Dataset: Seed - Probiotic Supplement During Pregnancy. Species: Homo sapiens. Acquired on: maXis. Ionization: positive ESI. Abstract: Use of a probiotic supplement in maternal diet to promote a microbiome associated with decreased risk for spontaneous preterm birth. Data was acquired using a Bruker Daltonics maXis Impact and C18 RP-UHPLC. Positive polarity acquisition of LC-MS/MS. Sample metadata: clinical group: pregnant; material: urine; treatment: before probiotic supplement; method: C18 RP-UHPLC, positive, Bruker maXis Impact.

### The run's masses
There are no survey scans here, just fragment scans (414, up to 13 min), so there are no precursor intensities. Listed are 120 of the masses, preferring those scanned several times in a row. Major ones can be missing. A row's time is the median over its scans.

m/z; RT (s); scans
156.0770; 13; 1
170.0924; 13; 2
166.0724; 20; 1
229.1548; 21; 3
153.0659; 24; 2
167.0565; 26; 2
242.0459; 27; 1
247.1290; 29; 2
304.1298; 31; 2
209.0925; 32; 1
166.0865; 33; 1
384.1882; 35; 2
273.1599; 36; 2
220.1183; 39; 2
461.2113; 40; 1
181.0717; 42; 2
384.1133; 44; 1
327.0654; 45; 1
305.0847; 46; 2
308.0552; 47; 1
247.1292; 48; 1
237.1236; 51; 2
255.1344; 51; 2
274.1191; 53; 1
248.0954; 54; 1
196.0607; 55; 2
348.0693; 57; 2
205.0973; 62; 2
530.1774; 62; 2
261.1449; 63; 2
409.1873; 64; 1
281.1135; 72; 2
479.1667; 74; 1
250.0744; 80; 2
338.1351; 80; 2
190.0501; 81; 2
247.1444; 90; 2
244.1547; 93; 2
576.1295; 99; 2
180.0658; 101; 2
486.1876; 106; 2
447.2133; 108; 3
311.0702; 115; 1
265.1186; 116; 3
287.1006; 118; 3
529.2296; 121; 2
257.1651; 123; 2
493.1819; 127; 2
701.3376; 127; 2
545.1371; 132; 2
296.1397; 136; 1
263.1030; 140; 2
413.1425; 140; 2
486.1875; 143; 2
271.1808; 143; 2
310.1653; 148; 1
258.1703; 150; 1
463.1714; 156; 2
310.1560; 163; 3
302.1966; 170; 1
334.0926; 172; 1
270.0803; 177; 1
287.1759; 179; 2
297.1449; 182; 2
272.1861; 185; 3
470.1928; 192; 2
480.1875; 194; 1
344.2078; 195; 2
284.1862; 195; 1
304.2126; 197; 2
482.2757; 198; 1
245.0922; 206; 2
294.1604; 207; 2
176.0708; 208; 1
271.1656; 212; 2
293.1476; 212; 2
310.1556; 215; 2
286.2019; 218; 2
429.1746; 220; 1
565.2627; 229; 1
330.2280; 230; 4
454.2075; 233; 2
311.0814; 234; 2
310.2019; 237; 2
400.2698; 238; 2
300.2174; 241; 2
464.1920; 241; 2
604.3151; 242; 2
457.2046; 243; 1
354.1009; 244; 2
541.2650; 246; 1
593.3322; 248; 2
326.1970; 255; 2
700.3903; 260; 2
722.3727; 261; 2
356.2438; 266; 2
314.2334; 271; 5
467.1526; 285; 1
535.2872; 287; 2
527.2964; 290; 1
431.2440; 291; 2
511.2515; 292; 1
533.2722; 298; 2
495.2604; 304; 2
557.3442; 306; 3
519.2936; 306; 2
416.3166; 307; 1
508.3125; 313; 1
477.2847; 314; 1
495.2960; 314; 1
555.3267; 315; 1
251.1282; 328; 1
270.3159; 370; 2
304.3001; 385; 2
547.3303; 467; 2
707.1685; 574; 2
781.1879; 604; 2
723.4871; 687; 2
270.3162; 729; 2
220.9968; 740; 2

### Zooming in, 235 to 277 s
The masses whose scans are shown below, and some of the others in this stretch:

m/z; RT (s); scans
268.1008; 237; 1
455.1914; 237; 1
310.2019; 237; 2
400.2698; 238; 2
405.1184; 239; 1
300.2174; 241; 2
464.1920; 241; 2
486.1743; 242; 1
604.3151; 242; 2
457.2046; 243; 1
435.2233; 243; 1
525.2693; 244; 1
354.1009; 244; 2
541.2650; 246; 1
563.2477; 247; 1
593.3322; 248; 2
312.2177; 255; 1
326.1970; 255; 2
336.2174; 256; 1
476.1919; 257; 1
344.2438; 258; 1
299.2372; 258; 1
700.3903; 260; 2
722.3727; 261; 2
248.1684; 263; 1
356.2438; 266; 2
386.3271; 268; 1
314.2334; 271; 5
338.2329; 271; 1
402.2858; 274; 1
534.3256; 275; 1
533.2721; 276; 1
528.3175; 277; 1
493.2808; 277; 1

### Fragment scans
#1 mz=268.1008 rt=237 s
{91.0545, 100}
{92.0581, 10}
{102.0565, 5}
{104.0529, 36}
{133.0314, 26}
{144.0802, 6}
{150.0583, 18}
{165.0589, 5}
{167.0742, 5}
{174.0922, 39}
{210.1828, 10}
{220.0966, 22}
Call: C13H17NO3S, [M+H]+, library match (level 2). SMILES CSCCC(NC(=O)Cc1ccccc1)C(=O)O.
Peak assignments: 220.0966 C12H14NO3+ (CH4S lost); 174.0922 C11H12NO+ (C2H6O2S lost); 150.0583 C5H12NO2S+ (piece *NC(CCSC)C(=O)O); 144.0802 C10H10N+ (C3H8O3S lost); 133.0314 C5H9O2S+ (piece *C(CCSC)C(=O)O); 104.0529 C4H10NS+ (C9H8O3 lost); 91.0545 C7H7+ benzyl/tropylium

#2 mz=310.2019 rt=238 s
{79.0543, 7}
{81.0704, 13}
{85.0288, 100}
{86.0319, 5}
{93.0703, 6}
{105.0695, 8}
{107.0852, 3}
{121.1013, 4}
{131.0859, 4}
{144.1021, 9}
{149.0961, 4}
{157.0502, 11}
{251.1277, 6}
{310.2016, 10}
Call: [M+H]+ of CAR 10:3, C17H27NO4 (rule-based lipid annotation).
Peak assignments: 310.2016 C17H28NO4+ (precursor); 251.1277 C14H19O4+ (C3H9N lost); 157.0502 C7H9O4+ (C10H19N lost); 144.1021 C7H14NO2+ (C10H14O2 lost); 121.1013 C9H13+ (C8H15NO4 lost); 105.0695 C8H9+; 93.0703 C7H9+; 85.0288 C4H5O2+; 81.0704 C6H9+; 79.0543 C6H7+

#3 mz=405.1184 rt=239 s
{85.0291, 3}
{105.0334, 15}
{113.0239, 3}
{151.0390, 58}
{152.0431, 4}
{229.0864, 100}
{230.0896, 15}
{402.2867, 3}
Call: Ion C20H21O9+, likely [M+H]+ of C20H20O9; structure open.
Structure candidates for C20H20O9 [M+H]+, most likely first: 20% COc1ccc(C(=O)c2ccccc2)c(OC2OC(C(=O)O)C(O)C(O)C2O)c1 (in silico); 80% other
Peak assignments: 229.0864 C14H13O3+ (C6H8O6 lost); 151.0390 C8H7O3+; 105.0334 C7H5O+

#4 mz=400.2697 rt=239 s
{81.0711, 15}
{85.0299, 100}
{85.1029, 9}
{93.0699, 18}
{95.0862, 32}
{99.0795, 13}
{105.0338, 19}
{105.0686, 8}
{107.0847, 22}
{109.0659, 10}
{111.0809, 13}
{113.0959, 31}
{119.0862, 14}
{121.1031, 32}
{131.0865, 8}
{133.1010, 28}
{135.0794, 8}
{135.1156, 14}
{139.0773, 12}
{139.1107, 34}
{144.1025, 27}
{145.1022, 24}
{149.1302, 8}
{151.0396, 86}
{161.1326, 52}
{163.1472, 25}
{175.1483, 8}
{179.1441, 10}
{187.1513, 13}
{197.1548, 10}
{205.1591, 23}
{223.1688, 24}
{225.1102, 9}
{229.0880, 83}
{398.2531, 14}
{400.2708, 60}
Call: CAR 14:2;O2, C21H37NO6, [M+H]+; acylcarnitine by its class-specific fragments.
Peak assignments: 400.2708 C21H38NO6+ (precursor); 223.1688 C14H23O2+ (C7H15NO4 lost); 205.1591 C14H21O+ (C7H17NO5 lost); 179.1441 C12H19O+; 175.1483 C13H19+; 161.1326 C12H17+; 151.0396 C8H7O3+; 145.1022 C11H13+; 144.1025 C7H14NO2+; 133.1010 C10H13+; 131.0865 C10H11+; 119.0862 C9H11+; 113.0959 C7H13O+; 111.0809 C7H11O+; 109.0659 C7H9O+; 107.0847 C8H11+; 105.0338 C7H5O+; 95.0862 C7H11+; 93.0699 C7H9+

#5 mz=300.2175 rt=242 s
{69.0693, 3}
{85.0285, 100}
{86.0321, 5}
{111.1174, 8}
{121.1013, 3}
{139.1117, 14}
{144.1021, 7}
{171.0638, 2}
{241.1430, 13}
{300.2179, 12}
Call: CAR 9:1, C16H29NO4, [M+H]+; acylcarnitine by its class-specific fragments.
Peak assignments: 300.2179 C16H30NO4+ (precursor); 241.1430 C13H21O4+ (C3H9N lost); 144.1021 C7H14NO2+ (C9H16O2 lost); 139.1117 C9H15O+ (C7H15NO3 lost); 111.1174 C8H15+ (C8H15NO4 lost); 85.0285 C4H5O2+

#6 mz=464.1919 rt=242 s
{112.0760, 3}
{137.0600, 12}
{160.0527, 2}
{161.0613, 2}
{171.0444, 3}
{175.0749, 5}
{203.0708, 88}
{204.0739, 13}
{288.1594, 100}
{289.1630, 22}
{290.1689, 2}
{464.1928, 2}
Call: Ion C23H30NO9+, likely [M+H]+ of C23H29NO9; structure open. Likely class: Organooxygen compounds.
Structure candidates for C23H29NO9 [M+H]+, most likely first: 21% COc1cc(C=CC=CC(=O)N2CCCCC2)ccc1OC1OC(C(=O)O)C(O)C(O)C1O (in silico); 3% COc1ccc(C=CC=CC(=O)N2CCCCC2)cc1OC1OC(C(=O)O)C(O)C(O)C1O (in silico); 76% other
Peak assignments: 464.1928 C23H30NO9+ (precursor); 288.1594 C17H22NO3+ (C6H8O6 lost); 203.0708 C12H11O3+; 175.0749 C11H11O2+; 137.0600 C8H9O2+

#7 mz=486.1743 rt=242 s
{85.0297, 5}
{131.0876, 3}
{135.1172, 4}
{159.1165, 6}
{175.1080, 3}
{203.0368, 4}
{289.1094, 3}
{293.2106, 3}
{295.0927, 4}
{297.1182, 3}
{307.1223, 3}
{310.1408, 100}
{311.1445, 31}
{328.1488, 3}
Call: Comes out with scan 6, and together they fit one molecule, C23H29NO9, as [M+H]+ there and [M+Na]+ here. So this ion is probably C23H29NNaO9+.
Peak assignments: 310.1408 C17H21NNaO3+ (C6H8O6 lost); 159.1165 C12H15+

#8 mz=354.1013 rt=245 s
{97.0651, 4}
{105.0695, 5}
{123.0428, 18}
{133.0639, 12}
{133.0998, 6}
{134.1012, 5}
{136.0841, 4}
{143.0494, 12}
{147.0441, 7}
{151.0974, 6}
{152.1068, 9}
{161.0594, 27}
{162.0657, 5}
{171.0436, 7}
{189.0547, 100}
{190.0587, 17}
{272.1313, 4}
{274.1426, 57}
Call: The ion is C16H20NO6S+.
Peak assignments: 189.0547 C11H9O3+ (C5H11NO3S lost); 171.0436 C11H7O2+ (C5H13NO4S lost); 161.0594 C10H9O2+ (C6H11NO4S lost); 152.1068 C9H14NO+; 151.0974 C6H15O4+; 147.0441 C9H7O2+; 143.0494 C10H7O+; 133.0639 C9H9O+; 105.0695 C8H9+

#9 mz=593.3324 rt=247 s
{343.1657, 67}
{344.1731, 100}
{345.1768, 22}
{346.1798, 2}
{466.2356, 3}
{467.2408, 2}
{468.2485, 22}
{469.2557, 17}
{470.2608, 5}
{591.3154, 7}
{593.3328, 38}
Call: Ion C33H45N4O6+, likely [M+H]+ of C33H44N4O6; structure open.
Structure candidates for C33H44N4O6 [M+H]+, most likely first: 12% CCC1=C(C)C(=O)NC1CC1=NC(=Cc2[nH]c(CC3NC(=O)C(CC)C3C)c(C)c2CCC(=O)O)C(CCC(=O)O)=C1C (in silico); 4% CCC=C(C)C(Cc1[nH]c(C=C2N=C(CC3NC(=O)C(C)=C3CC)C(C)=C2CCC(=O)O)c(CCC(=O)O)c1C)NC=O; 84% other
Peak assignments: 593.3328 C33H45N4O6+ (precursor); 469.2557 C26H35N3O5+•; 468.2485 C26H34N3O5+ (C7H11NO lost); 344.1731 C19H24N2O4+•; 343.1657 C19H23N2O4+

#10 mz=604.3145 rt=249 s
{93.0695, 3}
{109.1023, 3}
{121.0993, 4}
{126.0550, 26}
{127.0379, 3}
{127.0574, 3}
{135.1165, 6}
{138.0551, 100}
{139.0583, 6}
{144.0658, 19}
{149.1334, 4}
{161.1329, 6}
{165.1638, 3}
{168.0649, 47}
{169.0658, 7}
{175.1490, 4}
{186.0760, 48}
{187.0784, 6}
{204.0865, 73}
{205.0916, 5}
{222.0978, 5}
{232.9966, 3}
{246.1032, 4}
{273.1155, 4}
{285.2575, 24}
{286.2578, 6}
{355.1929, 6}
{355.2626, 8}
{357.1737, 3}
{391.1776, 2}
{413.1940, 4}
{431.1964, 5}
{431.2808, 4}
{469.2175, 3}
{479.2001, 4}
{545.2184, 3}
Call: By mass alone: 161.1329 C12H17+, 144.0658 C6H10NO3+, 138.0551 C7H8NO2+, 135.1165 C10H15+, 126.0550 C6H8NO2+.

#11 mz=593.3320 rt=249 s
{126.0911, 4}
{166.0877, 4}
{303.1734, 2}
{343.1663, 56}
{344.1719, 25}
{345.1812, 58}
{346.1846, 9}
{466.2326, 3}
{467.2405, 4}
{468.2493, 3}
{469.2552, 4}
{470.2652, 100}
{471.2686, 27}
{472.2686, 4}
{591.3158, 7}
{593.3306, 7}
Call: Ion C33H45N4O6+, likely [M+H]+ of C33H44N4O6; structure open.
Structure candidates for C33H44N4O6 [M+H]+, most likely first: 49% Urobilinogen, CCC1=C(C)C(Cc2[nH]c(Cc3[nH]c(CC4NC(=O)C(C)=C4CC)c(C)c3CCC(=O)O)c(CCC(=O)O)c2C)NC1=O; 3% CCC1=C(C)C(Cc2[nH]c(Cc3[nH]c(CC4NC(=O)C(CC)=C4C)c(C)c3CCC(=O)O)c(CCC(=O)O)c2C)NC1=O; 3% CCC=C(C)C(Cc1[nH]c(C=C2N=C(CC3NC(=O)C(C)=C3CC)C(C)=C2CCC(=O)O)c(CCC(=O)O)c1C)NC=O; 45% other
Peak assignments: 593.3306 C33H45N4O6+ (precursor); 470.2652 C26H36N3O5+ (C7H9NO lost); 345.1812 C19H25N2O4+; 343.1663 C19H23N2O4+

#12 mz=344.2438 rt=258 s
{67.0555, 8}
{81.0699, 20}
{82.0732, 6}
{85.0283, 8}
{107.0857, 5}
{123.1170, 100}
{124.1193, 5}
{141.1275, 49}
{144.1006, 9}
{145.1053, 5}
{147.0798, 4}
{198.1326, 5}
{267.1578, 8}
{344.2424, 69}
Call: The ion is C18H34NO5+.
Peak assignments: 344.2424 C18H34NO5+ (precursor); 147.0798 C10H11O+; 141.1275 C9H17O+; 123.1170 C9H15+; 107.0857 C8H11+; 85.0283 C4H5O2+; 81.0699 C6H9+

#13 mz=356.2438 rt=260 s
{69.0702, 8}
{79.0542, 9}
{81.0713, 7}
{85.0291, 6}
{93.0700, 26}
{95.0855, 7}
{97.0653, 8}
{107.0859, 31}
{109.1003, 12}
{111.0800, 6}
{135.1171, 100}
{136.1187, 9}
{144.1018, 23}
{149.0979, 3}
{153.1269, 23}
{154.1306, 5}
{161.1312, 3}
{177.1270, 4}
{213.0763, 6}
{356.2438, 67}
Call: Ion C19H34NO5+, likely [M+H]+ of C19H33NO5; structure open.
Peak assignments: 356.2438 C19H34NO5+ (precursor); 213.0763 C10H13O5+ (C9H21N lost); 153.1269 C10H17O+; 144.1018 C7H14NO2+; 135.1171 C10H15+; 111.0800 C7H11O+; 109.1003 C8H13+; 107.0859 C8H11+; 97.0653 C6H9O+; 95.0855 C7H11+; 93.0700 C7H9+; 85.0291 C4H5O2+; 79.0542 C6H7+; 69.0702 C5H9+

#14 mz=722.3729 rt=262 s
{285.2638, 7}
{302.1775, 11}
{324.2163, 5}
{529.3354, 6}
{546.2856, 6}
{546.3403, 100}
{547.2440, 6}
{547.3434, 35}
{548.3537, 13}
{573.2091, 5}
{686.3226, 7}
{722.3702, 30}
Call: Ion C35H57NNaO13+, likely [M+Na]+ of C35H57NO13; structure open. Another ion of the same compound would help confirm this.
Peak assignments: 722.3702 C35H57NNaO13+ (precursor); 546.3403 C29H49NNaO7+ (C6H8O6 lost); 324.2163 C18H30NO4+

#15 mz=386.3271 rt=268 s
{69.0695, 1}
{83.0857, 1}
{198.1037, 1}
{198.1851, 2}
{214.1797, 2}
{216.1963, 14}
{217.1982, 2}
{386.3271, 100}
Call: The ion is best explained as C22H44NO4+.
Peak assignments: 386.3271 C22H44NO4+ (precursor); 216.1963 C12H26NO2+ (C10H18O2 lost); 214.1797 C12H24NO2+ (C10H20O2 lost); 198.1851 C12H24NO+ (C10H20O3 lost)

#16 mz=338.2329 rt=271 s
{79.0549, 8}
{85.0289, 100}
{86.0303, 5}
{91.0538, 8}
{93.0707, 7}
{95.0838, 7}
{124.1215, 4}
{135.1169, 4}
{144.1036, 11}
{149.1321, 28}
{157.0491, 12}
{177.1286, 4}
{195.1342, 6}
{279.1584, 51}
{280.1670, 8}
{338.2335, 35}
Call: The ion is C19H32NO4+.
Peak assignments: 338.2335 C19H32NO4+ (precursor); 279.1584 C16H23O4+ (C3H9N lost); 157.0491 C7H9O4+ (C12H23N lost); 149.1321 C11H17+ (C8H15NO4 lost); 135.1169 C10H15+; 93.0707 C7H9+; 91.0538 C7H7+; 85.0289 C4H5O2+; 79.0549 C6H7+

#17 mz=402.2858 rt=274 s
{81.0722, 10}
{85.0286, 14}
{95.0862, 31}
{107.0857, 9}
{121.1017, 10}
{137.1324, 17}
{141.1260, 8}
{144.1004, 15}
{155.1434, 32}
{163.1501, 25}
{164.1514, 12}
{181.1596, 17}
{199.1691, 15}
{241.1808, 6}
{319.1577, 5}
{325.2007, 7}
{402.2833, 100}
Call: The ion is C21H40NO6+.
Peak assignments: 402.2833 C21H40NO6+ (precursor); 325.2007 C18H29O5+; 241.1808 C14H25O3+ (C7H15NO3 lost); 199.1691 C12H23O2+; 181.1596 C12H21O+; 155.1434 C10H19O+; 137.1324 C10H17+; 121.1017 C9H13+; 107.0857 C8H11+; 95.0862 C7H11+; 85.0286 C4H5O2+

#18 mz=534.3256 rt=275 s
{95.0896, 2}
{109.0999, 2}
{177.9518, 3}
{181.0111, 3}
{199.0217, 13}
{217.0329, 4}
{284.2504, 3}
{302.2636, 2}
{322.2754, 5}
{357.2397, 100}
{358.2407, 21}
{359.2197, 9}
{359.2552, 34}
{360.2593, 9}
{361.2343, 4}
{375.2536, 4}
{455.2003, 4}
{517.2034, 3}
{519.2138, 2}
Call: Best ion formula, uncertain: C26H48NO10+. A better scan would help confirm this.

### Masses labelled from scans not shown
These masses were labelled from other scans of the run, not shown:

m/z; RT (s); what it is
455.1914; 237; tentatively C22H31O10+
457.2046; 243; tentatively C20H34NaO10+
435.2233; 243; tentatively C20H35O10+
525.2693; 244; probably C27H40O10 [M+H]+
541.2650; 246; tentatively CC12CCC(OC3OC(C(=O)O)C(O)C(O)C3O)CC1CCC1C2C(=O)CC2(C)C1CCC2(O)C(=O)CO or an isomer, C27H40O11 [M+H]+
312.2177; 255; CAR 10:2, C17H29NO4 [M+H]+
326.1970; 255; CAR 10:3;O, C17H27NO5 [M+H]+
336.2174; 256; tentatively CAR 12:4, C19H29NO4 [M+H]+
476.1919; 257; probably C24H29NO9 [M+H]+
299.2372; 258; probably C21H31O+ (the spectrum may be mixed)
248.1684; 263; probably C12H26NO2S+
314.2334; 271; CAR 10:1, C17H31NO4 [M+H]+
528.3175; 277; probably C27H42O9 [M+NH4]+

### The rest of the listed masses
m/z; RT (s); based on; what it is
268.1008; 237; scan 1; putatively CSCCC(NC(=O)Cc1ccccc1)C(=O)O, C13H17NO3S [M+H]+
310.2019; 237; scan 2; CAR 10:3, C17H27NO4 [M+H]+
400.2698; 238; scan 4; CAR 14:2;O2, C21H37NO6 [M+H]+
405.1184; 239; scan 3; probably C20H20O9 [M+H]+
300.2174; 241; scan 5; CAR 9:1, C16H29NO4 [M+H]+
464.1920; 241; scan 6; probably C23H29NO9 [M+H]+
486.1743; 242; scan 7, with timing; probably [M+Na]+ of the molecule that gives 464.1920 (C23H29NO9)
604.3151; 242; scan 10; unknown
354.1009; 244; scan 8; C16H20NO6S+
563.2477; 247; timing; probably [M+Na]+ of the molecule that gives 541.2650 (C27H40O11)
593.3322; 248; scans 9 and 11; probably C33H44N4O6 [M+H]+
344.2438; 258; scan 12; C18H34NO5+
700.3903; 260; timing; probably [M+H]+ of the molecule that gives 722.3727 (C35H57NO13)
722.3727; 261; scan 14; probably C35H57NO13 [M+Na]+
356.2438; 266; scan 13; probably C19H33NO5 [M+H]+
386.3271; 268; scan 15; C22H44NO4+
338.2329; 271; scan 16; C19H32NO4+
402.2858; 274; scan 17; C21H40NO6+
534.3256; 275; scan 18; tentatively C26H48NO10+
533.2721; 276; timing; probably [M+Na]+ of the molecule that gives 528.3175 (C27H42O9)
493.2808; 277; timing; probably [M+H-H2O]+ of the molecule that gives 528.3175 (C27H42O9)

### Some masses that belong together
- At 241 s, 2 masses probably come from one molecule, C23H29NO9: 464.1920 [M+H]+ and 486.1743 [M+Na]+.
- At 246 s, 2 masses probably come from one molecule, tentatively CC12CCC(OC3OC(C(=O)O)C(O)C(O)C3O)CC1CCC1C2C(=O)CC2(C)C1CCC2(O)C(=O)CO or an isomer (C27H40O11): 541.2650 [M+H]+ and 563.2477 [M+Na]+.
- At 261 s, 2 masses probably come from one molecule, C35H57NO13: 722.3727 [M+Na]+ and 700.3903 [M+H]+.
- At 277 s, 3 masses probably come from one molecule, C27H42O9: 528.3175 [M+NH4]+, 533.2721 [M+Na]+ and 493.2808 [M+H-H2O]+.